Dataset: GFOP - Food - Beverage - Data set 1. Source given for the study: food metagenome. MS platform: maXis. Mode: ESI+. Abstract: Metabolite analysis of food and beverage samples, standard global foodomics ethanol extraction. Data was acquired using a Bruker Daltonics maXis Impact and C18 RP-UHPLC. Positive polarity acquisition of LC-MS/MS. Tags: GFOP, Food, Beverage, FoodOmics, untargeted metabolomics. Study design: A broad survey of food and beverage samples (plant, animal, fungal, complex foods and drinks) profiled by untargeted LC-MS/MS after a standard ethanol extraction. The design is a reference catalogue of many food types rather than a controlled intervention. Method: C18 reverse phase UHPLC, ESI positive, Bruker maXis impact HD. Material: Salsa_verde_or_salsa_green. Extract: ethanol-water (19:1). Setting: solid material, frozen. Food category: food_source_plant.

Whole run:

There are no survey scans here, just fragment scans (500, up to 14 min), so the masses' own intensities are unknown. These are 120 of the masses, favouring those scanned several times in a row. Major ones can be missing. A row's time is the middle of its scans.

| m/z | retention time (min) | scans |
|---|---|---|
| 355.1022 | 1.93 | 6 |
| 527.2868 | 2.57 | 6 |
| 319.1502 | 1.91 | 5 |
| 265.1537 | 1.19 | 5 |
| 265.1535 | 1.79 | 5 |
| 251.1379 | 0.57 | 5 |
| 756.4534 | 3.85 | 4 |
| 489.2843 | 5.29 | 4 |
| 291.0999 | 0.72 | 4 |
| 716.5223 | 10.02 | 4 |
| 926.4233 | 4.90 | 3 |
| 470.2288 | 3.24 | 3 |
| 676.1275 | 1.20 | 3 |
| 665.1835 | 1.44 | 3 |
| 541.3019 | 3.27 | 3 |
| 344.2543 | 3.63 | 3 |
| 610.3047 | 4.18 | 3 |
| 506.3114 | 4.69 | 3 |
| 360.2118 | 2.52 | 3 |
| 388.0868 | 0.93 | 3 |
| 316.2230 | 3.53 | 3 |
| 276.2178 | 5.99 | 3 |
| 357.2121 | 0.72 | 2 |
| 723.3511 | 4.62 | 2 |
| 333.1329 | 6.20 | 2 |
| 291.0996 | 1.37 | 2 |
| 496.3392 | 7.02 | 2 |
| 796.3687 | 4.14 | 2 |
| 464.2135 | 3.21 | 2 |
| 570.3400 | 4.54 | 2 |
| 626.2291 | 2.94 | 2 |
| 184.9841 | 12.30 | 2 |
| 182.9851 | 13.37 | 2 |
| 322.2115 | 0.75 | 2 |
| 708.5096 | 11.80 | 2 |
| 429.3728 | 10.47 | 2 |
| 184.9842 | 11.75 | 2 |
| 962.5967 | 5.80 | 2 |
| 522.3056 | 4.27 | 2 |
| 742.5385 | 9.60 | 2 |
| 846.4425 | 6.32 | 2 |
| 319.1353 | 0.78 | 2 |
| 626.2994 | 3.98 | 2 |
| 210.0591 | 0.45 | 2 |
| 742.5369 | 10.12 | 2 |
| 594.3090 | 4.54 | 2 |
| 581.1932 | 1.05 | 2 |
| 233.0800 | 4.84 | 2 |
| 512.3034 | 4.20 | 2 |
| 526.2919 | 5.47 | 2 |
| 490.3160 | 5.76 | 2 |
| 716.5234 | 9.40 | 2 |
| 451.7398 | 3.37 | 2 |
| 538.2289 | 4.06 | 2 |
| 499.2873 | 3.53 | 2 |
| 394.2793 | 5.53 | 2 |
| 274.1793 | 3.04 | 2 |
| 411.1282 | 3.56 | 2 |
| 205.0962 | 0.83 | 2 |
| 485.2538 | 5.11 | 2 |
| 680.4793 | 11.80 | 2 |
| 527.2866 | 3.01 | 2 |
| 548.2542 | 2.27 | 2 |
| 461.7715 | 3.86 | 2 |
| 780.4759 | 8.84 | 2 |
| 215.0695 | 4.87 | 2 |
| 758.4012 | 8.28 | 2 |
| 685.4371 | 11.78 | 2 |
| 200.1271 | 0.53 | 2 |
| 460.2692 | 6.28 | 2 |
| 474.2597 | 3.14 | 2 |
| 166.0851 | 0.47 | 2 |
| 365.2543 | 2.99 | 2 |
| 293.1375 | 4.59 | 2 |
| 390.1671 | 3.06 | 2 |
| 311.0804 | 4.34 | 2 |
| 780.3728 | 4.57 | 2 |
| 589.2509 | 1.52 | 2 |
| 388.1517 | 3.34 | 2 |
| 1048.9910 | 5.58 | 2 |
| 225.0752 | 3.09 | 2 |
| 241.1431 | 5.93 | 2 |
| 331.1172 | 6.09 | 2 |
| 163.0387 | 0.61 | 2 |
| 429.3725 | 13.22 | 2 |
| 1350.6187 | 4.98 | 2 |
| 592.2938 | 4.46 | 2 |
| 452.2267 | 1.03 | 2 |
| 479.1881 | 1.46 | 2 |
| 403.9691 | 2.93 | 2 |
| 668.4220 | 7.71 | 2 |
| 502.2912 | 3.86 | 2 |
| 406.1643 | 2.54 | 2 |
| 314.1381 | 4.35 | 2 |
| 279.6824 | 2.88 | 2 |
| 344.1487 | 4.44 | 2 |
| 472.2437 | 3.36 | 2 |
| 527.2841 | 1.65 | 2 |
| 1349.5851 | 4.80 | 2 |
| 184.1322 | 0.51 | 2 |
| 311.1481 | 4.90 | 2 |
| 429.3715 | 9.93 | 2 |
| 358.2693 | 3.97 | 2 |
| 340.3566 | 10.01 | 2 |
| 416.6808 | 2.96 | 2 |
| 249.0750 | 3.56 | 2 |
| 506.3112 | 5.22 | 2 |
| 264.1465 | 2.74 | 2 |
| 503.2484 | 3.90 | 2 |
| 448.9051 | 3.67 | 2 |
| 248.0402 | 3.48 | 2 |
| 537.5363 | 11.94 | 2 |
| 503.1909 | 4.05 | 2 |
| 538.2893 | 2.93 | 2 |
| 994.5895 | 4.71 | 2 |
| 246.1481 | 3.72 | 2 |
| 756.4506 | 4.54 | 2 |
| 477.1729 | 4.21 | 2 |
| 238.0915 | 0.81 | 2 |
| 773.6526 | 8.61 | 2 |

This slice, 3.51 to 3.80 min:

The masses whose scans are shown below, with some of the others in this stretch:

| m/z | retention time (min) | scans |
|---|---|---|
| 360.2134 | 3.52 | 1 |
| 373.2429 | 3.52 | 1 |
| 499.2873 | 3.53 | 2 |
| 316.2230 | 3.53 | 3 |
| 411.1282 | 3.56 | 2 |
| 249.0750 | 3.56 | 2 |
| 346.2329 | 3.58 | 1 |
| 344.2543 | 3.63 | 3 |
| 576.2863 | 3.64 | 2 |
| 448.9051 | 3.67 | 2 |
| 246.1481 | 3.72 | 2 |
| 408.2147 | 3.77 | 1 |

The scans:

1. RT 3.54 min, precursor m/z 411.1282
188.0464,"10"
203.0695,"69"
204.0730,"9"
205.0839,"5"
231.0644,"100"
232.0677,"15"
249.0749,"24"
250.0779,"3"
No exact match. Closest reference: Tinnevellin glucoside, COc1cc(OC2OC(CO)C(O)C(O)C2O)cc2cc(C)c(C(C)=O)c(O)c12 ([M+H]+ 409.1493), shifted by +1.9793 (+O -CH2). Formula C19H22O10, [M+H]+. The link is tentative.

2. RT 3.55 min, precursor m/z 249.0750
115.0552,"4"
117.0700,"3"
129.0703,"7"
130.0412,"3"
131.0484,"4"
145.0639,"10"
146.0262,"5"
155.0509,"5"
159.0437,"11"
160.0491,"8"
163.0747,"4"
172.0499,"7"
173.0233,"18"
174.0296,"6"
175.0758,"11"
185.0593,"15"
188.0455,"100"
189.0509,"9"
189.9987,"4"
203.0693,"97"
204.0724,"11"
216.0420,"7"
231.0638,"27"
Ion formula C13H13O5+; adduct and structure open.

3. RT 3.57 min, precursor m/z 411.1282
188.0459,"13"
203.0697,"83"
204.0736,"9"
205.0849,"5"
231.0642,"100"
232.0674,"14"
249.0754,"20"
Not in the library, but it fragments like Tinnevellin glucoside (COc1cc(OC2OC(CO)C(O)C(O)C2O)cc2cc(C)c(C(C)=O)c(O)c12) offset by +1.9793 = +O -CH2. Formula C19H22O10, [M+H]+. The formula is firmer than the structure.

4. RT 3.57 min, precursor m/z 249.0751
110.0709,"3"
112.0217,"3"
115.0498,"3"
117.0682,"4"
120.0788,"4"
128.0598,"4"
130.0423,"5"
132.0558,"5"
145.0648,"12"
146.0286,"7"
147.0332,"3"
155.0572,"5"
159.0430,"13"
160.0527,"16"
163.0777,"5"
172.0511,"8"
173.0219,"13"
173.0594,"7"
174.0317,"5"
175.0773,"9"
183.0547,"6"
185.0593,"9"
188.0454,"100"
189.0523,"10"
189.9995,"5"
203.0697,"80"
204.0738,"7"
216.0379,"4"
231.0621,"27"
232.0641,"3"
C13H13O5+; most likely C13H12O5 as [M+H]+. No structure assigned.
Structure candidates for C13H12O5 [M+H]+, most likely first: 0.06 3-(4,7-dimethoxy-1-benzofuran-5-yl)prop-2-enoic acid, COc1c(C=CC(=O)O)cc(OC)c2occc12; 0.05 Coriandrone E, COc1c2c(cc3occc13)C(O)C(C)OC2=O; 0.89 none of these

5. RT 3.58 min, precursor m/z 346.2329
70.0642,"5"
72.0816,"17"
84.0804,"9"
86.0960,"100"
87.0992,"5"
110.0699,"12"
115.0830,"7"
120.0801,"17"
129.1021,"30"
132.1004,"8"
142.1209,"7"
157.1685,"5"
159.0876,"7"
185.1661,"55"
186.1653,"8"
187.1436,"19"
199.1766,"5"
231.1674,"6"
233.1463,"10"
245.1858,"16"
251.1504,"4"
Tentatively Thr-Leu-Ile, CCC(C)C(NC(=O)C(CC(C)C)NC(=O)C(N)C(C)O)C(=O)O or a related isomer (C16H31N3O5, [M+H]+).

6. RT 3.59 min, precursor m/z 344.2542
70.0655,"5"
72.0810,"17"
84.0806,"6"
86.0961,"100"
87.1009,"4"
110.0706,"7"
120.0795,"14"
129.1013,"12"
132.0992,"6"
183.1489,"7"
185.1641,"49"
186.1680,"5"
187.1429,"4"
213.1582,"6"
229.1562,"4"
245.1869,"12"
C17H34N3O4+; most likely C17H33N3O4 as [M+H]+. No structure assigned.
Structure candidates for C17H33N3O4 [M+H]+, most likely first: 0.06 Val-Ile-Ile, CCC(C)C(NC(=O)C(NC(=O)C(N)C(C)C)C(C)CC)C(=O)O; 0.04 Val-Ile-Leu, CCC(C)C(NC(=O)C(N)C(C)C)C(=O)NC(CC(C)C)C(=O)O; 0.03 Val-Leu-Ile, CCC(C)C(NC(=O)C(CC(C)C)NC(=O)C(N)C(C)C)C(=O)O; 0.87 none of these

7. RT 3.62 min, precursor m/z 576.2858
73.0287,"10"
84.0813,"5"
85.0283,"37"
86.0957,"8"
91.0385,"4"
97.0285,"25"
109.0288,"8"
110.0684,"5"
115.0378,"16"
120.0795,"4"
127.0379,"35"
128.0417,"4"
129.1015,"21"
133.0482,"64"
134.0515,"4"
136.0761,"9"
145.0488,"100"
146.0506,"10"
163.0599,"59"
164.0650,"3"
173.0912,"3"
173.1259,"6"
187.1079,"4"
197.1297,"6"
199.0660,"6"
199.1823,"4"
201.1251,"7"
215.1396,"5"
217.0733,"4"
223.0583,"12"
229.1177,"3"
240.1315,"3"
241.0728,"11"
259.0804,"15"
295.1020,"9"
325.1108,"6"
C23H46NO15+; most likely C23H42O15 as [M+NH4]+. No structure assigned.

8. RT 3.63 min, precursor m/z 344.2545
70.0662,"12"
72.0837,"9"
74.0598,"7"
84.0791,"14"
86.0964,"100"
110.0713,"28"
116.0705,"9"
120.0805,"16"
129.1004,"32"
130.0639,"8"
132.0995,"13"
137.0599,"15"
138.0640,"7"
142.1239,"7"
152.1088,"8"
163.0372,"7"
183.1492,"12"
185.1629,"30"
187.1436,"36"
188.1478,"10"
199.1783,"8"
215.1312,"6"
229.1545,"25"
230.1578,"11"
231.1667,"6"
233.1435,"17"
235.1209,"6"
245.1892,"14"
C17H34N3O4+; most likely C17H33N3O4 as [M+H]+. No structure assigned. A better scan would help confirm this.

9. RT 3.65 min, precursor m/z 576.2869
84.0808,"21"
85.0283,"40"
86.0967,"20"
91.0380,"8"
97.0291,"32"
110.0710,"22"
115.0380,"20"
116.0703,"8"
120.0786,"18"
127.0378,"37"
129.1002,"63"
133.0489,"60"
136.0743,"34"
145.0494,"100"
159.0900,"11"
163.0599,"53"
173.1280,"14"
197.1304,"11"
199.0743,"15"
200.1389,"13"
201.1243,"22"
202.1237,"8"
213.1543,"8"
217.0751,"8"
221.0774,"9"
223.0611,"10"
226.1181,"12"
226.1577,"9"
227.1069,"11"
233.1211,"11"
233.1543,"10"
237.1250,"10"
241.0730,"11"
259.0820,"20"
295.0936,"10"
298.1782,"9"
Ion formula C23H46NO15+; adduct and structure open.

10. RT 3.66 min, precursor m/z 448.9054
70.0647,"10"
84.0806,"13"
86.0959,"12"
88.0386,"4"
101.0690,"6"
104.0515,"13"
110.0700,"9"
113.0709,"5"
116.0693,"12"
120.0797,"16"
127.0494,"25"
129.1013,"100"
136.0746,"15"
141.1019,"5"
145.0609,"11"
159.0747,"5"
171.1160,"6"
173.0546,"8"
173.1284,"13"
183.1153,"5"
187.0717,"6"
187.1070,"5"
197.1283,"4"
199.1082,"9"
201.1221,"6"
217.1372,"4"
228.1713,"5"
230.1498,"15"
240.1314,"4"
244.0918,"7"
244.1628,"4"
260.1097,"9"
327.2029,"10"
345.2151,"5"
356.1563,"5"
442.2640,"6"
Low-mass fragments fit 127.0494 C5H7N2O2+, 120.0797 C8H10N+, 116.0693 C5H10NO2+, 86.0959 C5H12N+, 84.0806 C5H10N+.

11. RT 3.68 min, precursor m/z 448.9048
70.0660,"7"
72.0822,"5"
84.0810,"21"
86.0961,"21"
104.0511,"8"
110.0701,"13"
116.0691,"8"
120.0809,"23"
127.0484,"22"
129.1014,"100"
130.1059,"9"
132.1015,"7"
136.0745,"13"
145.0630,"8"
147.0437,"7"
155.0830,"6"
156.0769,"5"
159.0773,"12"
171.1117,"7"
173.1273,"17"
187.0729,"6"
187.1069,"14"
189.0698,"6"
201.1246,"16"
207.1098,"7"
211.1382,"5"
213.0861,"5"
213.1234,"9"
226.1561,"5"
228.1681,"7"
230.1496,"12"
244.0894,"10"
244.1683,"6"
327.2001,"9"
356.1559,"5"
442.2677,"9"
Low-mass fragments fit 120.0809 C8H10N+, 116.0691 C5H10NO2+, 110.0701 C5H8N3+, 86.0961 C5H12N+, 84.0810 C5H10N+.

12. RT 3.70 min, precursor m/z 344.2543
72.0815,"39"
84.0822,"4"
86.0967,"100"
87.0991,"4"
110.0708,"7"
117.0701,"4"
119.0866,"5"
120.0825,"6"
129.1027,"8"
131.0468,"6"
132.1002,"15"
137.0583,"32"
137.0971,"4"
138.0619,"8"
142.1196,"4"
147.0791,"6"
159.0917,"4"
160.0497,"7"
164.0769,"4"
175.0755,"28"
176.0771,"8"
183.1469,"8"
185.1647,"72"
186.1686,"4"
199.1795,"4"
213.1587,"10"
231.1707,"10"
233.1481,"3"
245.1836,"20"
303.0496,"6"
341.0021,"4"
C17H34N3O4+; most likely C17H33N3O4 as [M+H]+. No structure assigned.

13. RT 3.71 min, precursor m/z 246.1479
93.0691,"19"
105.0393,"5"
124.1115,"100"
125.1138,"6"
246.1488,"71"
[M+H]+ of C15H19NO2; best candidate, uncertain: 3beta-Benzoyloxytropane, CN1C2CCC1CC(OC(=O)c1ccccc1)C2.
Structure candidates for C15H19NO2 [M+H]+, most likely first: 0.65 3beta-Benzoyloxytropane, CN1C2CCC1CC(OC(=O)c1ccccc1)C2; 0.35 none of these

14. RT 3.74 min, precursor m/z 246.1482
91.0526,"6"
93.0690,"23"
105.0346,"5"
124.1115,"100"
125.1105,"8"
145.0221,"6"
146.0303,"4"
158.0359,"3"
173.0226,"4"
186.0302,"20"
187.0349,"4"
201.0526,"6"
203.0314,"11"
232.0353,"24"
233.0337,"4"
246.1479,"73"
Low-mass fragments fit 124.1115 C8H14N+, 93.0690 C7H9+. Tentative formulas, best first: C15H20NO2+ 0.17.

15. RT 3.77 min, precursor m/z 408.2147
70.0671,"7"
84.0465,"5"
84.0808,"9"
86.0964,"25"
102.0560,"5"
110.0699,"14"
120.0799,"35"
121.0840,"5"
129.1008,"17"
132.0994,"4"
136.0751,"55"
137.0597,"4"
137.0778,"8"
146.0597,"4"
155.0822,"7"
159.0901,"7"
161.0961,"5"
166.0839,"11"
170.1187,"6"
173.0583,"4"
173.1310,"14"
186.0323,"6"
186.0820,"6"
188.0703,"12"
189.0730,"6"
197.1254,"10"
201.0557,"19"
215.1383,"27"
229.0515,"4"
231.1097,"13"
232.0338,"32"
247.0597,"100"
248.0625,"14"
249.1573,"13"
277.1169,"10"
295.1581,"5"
C20H30N3O6+; most likely C20H29N3O6 as [M+H]+. No structure assigned. A better scan would help confirm this.
Structure candidates for C20H29N3O6 [M+H]+, most likely first: 0.26 Glu-Leu-Phe, CC(C)CC(NC(=O)C(N)CCC(=O)O)C(=O)NC(Cc1ccccc1)C(=O)O; 0.20 Glu-Ile-Phe, CCC(C)C(NC(=O)C(N)CCC(=O)O)C(=O)NC(Cc1ccccc1)C(=O)O; 0.54 none of these

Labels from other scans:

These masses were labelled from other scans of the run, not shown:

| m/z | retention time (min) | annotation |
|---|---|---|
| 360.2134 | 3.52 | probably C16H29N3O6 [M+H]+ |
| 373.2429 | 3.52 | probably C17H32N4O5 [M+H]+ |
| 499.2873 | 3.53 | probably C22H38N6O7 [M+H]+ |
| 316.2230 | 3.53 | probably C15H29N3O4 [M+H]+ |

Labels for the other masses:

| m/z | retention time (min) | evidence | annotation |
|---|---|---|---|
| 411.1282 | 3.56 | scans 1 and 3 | probably C19H22O10 [M+H]+ |
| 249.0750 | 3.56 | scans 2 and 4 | probably C13H12O5 [M+H]+ |
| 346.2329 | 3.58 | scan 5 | tentatively Thr-Leu-Ile or an isomer, C16H31N3O5 [M+H]+ |
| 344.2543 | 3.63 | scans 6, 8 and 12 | probably C17H33N3O4 [M+H]+ |
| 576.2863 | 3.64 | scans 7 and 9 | probably C23H42O15 [M+NH4]+ |
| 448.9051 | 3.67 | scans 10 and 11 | not assigned |
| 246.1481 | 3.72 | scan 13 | tentatively 3beta-Benzoyloxytropane, C15H19NO2 [M+H]+ |
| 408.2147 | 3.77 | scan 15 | probably C20H29N3O6 [M+H]+ |